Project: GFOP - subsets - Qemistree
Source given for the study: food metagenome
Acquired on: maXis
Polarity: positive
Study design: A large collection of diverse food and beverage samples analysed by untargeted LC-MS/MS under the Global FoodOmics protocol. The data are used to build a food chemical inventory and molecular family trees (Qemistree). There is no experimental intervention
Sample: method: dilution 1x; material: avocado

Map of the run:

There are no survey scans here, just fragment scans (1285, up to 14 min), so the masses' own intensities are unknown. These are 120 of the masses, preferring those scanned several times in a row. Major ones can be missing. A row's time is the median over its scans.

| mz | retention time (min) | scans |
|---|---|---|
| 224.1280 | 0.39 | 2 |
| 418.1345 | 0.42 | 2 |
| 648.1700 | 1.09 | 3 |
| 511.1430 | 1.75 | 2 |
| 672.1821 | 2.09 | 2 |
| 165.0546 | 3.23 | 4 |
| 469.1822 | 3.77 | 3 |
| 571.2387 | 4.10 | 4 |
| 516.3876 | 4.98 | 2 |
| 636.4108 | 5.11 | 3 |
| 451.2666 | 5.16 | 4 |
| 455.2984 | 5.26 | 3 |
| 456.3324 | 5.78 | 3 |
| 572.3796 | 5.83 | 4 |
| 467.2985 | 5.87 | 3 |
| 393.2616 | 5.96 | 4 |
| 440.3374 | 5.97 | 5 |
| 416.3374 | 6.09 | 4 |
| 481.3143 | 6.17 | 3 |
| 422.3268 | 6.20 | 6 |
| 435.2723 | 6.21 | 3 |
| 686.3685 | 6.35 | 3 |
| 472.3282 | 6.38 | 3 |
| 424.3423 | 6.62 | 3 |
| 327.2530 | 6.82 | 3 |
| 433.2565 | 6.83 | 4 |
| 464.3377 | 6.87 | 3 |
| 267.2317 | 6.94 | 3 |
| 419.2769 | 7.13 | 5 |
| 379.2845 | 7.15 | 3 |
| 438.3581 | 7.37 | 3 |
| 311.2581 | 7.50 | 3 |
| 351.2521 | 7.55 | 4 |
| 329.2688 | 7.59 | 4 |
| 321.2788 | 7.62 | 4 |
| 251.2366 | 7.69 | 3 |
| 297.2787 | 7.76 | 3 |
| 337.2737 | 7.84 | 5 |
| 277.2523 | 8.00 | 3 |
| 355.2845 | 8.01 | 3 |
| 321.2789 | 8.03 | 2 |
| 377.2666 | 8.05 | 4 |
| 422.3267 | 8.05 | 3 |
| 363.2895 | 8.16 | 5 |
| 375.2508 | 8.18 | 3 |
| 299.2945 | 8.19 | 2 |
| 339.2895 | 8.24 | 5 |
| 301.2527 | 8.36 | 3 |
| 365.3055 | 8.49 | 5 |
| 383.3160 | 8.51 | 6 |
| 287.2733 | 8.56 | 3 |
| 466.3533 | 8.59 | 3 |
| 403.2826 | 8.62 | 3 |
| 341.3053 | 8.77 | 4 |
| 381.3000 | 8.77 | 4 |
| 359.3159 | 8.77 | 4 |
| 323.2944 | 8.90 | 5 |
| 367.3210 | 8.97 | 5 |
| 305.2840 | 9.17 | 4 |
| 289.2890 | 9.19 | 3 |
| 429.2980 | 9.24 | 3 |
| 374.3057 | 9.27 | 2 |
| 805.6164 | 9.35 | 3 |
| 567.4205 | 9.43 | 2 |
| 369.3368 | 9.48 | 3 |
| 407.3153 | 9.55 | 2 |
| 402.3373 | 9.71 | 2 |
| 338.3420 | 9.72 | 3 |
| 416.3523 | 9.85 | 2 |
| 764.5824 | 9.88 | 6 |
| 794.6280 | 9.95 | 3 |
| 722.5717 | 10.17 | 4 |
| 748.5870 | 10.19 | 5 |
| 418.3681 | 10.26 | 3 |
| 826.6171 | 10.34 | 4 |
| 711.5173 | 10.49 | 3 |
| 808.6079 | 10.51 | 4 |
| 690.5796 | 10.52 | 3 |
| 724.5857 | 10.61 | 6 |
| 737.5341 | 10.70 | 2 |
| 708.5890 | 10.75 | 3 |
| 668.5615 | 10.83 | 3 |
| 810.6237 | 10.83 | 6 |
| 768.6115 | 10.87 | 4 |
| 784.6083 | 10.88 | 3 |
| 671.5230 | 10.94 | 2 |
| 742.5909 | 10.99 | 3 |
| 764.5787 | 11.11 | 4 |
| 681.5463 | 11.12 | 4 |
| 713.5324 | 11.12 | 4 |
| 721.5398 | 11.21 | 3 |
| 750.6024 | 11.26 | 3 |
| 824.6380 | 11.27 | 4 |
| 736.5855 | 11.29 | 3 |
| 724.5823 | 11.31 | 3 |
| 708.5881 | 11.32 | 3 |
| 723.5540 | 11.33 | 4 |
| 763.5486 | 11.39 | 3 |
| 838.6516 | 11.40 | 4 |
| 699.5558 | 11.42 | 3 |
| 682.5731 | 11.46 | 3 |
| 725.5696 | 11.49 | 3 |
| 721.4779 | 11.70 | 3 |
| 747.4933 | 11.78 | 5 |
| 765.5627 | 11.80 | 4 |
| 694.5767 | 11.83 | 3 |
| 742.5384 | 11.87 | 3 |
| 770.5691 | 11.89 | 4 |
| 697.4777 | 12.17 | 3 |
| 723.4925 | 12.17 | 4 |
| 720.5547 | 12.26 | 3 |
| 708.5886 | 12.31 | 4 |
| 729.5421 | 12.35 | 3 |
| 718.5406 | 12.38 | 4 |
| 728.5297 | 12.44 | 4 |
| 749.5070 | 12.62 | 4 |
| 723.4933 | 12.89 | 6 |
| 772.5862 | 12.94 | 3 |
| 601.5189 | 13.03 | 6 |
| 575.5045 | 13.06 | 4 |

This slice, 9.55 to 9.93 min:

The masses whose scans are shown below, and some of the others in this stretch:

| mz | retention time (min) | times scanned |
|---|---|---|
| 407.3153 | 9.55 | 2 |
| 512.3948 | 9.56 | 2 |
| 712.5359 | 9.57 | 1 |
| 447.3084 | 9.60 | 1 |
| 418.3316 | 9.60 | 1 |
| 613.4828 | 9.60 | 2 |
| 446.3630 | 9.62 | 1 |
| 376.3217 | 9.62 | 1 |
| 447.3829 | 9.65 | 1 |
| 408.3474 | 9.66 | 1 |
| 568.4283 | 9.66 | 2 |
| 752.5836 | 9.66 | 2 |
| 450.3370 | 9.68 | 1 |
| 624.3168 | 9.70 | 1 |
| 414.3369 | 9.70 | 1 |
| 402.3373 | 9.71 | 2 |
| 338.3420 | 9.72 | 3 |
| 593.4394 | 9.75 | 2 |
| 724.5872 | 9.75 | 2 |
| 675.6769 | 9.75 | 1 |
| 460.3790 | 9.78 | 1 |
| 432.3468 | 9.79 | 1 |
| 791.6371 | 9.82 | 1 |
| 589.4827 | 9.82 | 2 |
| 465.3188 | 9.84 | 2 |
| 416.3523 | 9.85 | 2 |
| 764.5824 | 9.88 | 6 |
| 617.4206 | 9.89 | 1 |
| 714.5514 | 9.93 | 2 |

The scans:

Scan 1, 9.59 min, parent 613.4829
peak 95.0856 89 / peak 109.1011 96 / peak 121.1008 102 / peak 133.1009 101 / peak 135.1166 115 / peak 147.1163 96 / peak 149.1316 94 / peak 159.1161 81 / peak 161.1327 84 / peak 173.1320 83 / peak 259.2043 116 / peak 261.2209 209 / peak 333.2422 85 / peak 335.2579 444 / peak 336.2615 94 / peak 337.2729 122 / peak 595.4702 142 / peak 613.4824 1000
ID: Peaks explained: 337.2729 C21H37O3+, 335.2579 C21H35O3+, 261.2209 C18H29O+, 147.1163 C11H15+, 133.1009 C10H13+, 109.1011 C8H13+. Likely formula C39H64O5 ([M+H]+, ion C39H65O5+). Class: Glycerolipids.

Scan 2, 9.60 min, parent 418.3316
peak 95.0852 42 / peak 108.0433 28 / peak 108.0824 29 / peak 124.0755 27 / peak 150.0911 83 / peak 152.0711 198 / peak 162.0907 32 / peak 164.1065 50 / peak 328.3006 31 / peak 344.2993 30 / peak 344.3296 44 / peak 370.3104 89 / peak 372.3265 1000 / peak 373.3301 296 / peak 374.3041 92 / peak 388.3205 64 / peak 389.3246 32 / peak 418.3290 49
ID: Precursor loses CH2O2 to 372.3265. Likely formula C26H43NO3 ([M+H]+, ion C26H44NO3+).

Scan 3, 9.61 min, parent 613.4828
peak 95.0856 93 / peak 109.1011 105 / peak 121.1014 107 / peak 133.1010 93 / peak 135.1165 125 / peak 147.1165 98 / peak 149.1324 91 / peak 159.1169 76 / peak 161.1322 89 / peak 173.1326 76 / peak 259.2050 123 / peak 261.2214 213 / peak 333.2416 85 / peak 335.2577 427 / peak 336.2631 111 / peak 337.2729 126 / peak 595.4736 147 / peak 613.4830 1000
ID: Fragment formulas: 335.2577 C21H35O3+, 261.2214 C18H29O+. Likely formula C39H64O5 ([M+H]+, ion C39H65O5+).

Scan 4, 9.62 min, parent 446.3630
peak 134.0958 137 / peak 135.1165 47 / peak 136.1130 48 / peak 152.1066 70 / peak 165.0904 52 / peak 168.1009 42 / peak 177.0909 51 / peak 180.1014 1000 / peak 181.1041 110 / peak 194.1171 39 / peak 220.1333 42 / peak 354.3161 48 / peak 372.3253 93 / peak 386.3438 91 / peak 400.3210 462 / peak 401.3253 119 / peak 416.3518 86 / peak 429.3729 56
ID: Precursor loses C2H6O to 400.3210. Likely formula C28H47NO3 ([M+H]+, ion C28H48NO3+).

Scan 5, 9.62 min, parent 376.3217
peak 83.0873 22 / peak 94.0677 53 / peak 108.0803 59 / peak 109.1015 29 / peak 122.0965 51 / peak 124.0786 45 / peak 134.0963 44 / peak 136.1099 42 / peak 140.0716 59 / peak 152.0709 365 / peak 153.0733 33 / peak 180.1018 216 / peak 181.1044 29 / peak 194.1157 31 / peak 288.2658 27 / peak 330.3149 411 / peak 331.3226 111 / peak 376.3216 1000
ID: Peaks explained: 330.3149 C23H40N+, 152.0709 C8H10NO2+. Likely formula C24H41NO2 ([M+H]+, ion C24H42NO2+).
Chance of each structure for C24H41NO2 [M+H]+: 2-[4-(hexadecylamino)phenyl]acetic acid, CCCCCCCCCCCCCCCCNc1ccc(CC(=O)O)cc1 (0.11); other (0.89)

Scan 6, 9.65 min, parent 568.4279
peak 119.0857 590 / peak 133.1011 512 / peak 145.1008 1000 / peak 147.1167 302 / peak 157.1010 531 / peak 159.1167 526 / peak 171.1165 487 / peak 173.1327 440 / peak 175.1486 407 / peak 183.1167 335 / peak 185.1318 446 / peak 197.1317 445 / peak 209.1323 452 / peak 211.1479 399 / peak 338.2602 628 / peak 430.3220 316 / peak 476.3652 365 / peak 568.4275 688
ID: Small ions: 159.1167 C12H15+, 157.1010 C12H13+, 145.1008 C11H13+, 133.1011 C10H13+, 119.0857 C9H11+.

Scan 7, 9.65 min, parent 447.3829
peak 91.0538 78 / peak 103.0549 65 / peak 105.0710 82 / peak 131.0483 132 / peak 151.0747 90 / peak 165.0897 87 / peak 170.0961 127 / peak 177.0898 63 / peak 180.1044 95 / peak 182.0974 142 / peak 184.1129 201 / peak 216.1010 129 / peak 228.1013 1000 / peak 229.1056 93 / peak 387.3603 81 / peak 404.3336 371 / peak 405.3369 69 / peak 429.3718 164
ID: Precursor loses H2O to 429.3718. Likely formula C29H50O3 ([M+H]+, ion C29H51O3+). Some main peaks are unassigned, so the spectrum may be mixed.

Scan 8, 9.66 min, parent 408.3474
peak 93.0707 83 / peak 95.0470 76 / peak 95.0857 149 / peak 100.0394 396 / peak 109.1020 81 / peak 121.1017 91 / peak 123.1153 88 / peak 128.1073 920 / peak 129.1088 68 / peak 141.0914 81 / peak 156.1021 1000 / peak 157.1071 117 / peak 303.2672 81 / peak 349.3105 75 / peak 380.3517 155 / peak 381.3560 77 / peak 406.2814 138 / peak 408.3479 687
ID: Assigned product ions: 156.1021 C8H14NO2+, 128.1073 C7H14NO+. The ion is C25H46NO3+.

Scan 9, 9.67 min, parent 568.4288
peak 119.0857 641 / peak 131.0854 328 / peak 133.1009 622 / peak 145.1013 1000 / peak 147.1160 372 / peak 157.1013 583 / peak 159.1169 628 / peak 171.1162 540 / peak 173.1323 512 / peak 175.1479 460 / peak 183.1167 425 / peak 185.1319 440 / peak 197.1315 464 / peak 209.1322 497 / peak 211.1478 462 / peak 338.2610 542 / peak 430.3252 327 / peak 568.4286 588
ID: Small ions: 159.1169 C12H15+, 157.1013 C12H13+, 145.1013 C11H13+, 133.1009 C10H13+, 119.0857 C9H11+.

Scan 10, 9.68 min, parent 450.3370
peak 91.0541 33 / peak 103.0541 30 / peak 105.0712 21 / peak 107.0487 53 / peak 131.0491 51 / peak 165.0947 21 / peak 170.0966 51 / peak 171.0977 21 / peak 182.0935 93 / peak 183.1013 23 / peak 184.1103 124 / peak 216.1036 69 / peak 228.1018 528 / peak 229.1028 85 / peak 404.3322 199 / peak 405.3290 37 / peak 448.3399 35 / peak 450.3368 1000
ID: Precursor loses CH2O2 to 404.3322. Small ions: 170.0966 C12H12N+, 103.0541 C8H7+, 91.0541 C7H7+.

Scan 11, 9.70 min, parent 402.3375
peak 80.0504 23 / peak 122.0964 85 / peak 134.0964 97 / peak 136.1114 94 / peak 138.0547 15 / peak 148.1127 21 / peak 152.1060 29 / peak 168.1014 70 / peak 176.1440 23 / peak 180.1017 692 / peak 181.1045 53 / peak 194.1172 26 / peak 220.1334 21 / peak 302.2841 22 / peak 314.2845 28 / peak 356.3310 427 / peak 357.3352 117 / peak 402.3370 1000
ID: Likely formula C26H43NO2 ([M+H]+, ion C26H44NO2+).

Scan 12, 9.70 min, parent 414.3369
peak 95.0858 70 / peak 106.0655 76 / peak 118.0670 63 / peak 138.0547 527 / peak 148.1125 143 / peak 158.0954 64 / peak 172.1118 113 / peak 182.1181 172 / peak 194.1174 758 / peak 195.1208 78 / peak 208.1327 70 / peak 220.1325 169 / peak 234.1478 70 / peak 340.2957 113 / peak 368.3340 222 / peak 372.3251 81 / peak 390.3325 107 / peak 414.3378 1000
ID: The ion is C27H44NO2+.
Chance of each structure for C27H43NO2 [M+H]+: CC(C)CCCC(C)C1CCC2C3CC(=O)OC(C)(CCC=CC#N)C3CCC12C (0.15); other (0.85)

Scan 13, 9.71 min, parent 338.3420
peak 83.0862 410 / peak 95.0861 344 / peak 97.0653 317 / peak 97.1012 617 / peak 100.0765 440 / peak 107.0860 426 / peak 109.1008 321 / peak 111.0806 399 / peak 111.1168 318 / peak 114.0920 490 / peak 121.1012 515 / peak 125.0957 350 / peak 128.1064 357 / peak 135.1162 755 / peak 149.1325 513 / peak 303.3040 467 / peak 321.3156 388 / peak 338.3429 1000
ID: Precursor loses NH3 to 321.3156. A weak lead: FA 22:1 amide, C22H43NO, [M+H]+.

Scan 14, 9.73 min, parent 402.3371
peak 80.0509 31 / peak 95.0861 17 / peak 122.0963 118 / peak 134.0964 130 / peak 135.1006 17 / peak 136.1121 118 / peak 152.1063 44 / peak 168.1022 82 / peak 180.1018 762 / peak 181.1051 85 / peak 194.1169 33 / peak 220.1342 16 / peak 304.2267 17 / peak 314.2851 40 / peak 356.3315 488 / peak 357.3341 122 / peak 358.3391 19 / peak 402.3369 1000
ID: Likely formula C26H43NO2 ([M+H]+, ion C26H44NO2+).

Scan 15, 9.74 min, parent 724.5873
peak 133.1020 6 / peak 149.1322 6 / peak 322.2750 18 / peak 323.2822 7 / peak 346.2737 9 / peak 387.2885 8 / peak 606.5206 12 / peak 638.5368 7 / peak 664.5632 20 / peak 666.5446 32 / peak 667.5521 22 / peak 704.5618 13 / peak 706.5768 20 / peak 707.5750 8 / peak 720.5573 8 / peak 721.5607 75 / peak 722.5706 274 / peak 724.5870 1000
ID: Assigned ions: 706.5768 C46H76NO4+, 666.5446 C43H72NO4+, 322.2750 C20H36NO2+. Best ion formula, uncertain: C46H78NO5+.

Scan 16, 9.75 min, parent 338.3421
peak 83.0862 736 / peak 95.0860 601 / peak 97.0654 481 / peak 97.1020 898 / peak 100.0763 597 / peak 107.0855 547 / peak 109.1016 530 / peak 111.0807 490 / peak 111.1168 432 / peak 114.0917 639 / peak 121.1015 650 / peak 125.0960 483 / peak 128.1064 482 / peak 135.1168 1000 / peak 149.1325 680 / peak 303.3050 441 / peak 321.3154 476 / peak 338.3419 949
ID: Fragments: 97.1020 C7H13+, 83.0862 C6H11+. The ion is C22H44NO+.

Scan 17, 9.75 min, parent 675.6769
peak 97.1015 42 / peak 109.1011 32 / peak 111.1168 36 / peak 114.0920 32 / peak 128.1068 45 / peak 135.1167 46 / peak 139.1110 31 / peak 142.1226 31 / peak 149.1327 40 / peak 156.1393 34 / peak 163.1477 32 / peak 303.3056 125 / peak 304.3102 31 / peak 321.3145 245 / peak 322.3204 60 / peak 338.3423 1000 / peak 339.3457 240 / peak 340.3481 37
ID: Elutes with scan 13, and together they fit one molecule, C22H43NO, as [M+H]+ there and [2M+H]+ here. So this ion is probably C44H87N2O2+.

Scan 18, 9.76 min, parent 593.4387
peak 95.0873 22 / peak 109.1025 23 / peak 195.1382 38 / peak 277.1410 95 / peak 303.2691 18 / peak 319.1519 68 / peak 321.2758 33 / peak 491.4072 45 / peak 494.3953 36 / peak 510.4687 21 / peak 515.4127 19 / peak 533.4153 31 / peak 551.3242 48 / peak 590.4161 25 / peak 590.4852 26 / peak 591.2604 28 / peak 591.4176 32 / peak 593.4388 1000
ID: No annotation.

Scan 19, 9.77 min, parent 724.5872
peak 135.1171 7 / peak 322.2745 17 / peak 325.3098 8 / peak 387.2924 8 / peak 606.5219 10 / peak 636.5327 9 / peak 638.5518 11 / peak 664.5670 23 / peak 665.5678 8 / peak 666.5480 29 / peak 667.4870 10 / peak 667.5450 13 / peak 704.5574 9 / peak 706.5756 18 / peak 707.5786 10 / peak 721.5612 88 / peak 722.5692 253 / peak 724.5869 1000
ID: Best ion formula, uncertain: C46H78NO5+.

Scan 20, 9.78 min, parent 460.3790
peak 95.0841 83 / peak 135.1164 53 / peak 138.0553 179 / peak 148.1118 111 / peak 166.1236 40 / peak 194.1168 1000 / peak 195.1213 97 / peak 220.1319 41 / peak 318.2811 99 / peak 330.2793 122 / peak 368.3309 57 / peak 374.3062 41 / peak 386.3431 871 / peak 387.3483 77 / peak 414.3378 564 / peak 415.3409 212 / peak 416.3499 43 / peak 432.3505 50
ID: Precursor loses C2H6O to 414.3378. Best ion formula, uncertain: C29H50NO3+.

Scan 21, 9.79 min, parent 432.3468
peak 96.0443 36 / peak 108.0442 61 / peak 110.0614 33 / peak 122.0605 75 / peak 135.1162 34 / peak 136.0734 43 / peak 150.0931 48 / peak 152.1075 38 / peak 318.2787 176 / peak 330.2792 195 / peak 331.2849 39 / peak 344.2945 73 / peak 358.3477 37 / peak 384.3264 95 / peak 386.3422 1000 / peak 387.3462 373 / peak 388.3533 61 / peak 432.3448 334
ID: Likely formula C27H45NO3 ([M+H]+, ion C27H46NO3+).

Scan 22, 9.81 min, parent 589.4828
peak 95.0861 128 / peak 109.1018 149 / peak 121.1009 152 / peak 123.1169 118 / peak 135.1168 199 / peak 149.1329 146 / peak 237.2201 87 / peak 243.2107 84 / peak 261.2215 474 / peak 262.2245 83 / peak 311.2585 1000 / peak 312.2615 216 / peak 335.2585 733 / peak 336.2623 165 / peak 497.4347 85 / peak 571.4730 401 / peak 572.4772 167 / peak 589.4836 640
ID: The ion is C37H65O5+.

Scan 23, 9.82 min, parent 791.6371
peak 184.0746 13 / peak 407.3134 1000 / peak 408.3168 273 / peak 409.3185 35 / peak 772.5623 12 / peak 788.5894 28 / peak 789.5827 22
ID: Best ion formula, uncertain: C46H88NaO8+.

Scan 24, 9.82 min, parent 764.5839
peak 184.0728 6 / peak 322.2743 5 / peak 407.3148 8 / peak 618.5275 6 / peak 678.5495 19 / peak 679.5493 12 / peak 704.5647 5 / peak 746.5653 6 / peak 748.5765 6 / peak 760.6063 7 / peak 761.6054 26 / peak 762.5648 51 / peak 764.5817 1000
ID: Precursor loses C2H4O2 to 704.5647, C6H10O4 to 618.5275.

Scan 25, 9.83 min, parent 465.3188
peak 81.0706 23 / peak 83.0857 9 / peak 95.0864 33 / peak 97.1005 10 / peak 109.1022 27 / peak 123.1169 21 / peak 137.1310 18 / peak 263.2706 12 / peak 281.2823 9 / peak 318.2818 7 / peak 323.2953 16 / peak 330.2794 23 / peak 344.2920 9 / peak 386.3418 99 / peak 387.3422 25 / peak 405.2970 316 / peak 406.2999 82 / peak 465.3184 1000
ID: Assigned ions: 405.2970 C23H42NaO4+, 95.0864 C7H11+. Likely formula C25H46O6 ([M+Na]+, ion C25H46NaO6+).

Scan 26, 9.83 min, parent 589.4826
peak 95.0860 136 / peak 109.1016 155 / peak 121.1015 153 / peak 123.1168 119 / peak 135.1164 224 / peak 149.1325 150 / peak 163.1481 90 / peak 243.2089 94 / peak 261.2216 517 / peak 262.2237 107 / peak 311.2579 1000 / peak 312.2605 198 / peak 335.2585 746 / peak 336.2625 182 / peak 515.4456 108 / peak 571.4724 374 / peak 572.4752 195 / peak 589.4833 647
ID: The ion is C37H65O5+.

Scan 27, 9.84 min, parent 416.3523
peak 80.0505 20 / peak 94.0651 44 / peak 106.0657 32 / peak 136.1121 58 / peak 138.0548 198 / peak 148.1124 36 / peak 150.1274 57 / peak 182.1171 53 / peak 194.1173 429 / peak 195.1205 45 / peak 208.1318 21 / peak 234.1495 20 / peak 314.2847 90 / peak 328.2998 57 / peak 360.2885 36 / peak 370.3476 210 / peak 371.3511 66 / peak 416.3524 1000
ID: Precursor loses CH2O2 to 370.3476. Likely formula C27H45NO2 ([M+H]+, ion C27H46NO2+).

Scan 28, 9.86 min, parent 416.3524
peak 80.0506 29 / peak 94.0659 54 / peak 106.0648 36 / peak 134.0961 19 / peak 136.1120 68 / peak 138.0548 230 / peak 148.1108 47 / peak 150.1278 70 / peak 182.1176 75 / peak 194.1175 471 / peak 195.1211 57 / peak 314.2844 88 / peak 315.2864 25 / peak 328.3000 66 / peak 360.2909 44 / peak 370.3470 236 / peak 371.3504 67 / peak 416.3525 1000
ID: Precursor loses CH2O2 to 370.3470. Likely formula C27H45NO2 ([M+H]+, ion C27H46NO2+).

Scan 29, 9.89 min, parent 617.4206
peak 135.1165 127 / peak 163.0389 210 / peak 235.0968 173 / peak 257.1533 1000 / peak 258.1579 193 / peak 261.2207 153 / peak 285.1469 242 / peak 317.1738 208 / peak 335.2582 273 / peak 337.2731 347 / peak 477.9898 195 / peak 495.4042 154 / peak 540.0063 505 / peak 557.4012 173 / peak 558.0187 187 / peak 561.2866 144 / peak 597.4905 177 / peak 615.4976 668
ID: Precursor loses C2H4O2 to 557.4012. Fragment formulas: 337.2731 C21H37O3+, 257.1533 C17H21O2+. Best ion formula, uncertain: C40H57O5+.

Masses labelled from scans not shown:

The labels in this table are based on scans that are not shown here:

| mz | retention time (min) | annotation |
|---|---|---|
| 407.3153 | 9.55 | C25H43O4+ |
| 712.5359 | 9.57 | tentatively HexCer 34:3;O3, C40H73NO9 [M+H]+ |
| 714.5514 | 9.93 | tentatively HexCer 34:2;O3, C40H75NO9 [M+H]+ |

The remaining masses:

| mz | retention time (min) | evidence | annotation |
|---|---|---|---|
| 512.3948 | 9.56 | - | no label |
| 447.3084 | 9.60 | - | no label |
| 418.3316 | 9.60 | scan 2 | probably C26H43NO3 [M+H]+ |
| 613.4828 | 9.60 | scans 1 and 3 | probably C39H64O5 [M+H]+ |
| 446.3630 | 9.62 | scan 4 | probably C28H47NO3 [M+H]+ |
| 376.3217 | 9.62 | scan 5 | probably C24H41NO2 [M+H]+ |
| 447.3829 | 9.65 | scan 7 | probably C29H50O3 [M+H]+ (the spectrum may be mixed) |
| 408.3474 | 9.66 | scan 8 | C25H46NO3+ |
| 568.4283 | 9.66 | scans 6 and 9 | no label |
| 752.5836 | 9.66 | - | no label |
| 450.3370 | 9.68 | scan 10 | no label |
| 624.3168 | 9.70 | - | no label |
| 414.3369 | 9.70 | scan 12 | C27H44NO2+ |
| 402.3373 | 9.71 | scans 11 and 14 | probably C26H43NO2 [M+H]+ |
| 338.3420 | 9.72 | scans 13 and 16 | tentatively FA 22:1 amide, C22H43NO [M+H]+, usually a lab contaminant |
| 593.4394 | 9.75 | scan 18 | no label |
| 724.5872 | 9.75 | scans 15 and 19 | tentatively C46H78NO5+ |
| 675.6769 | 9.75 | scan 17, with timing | probably [2M+H]+ of the molecule that gives 338.3420 (tentatively FA 22:1 amide), usually a lab contaminant |
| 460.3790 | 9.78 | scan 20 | tentatively C29H50NO3+ |
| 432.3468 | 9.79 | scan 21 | probably C27H45NO3 [M+H]+ |
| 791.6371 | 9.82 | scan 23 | tentatively C46H88NaO8+ |
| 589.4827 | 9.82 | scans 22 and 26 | C37H65O5+ |
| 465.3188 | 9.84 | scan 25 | probably C25H46O6 [M+Na]+ |
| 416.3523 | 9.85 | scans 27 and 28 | probably C27H45NO2 [M+H]+ |
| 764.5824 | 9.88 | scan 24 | no label |
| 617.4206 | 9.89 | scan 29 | tentatively C40H57O5+ |

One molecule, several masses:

- At 9.72 min, 2 masses probably come from one molecule, tentatively FA 22:1 amide (C22H43NO), usually a lab contaminant: 338.3420 [M+H]+ and 675.6769 [2M+H]+.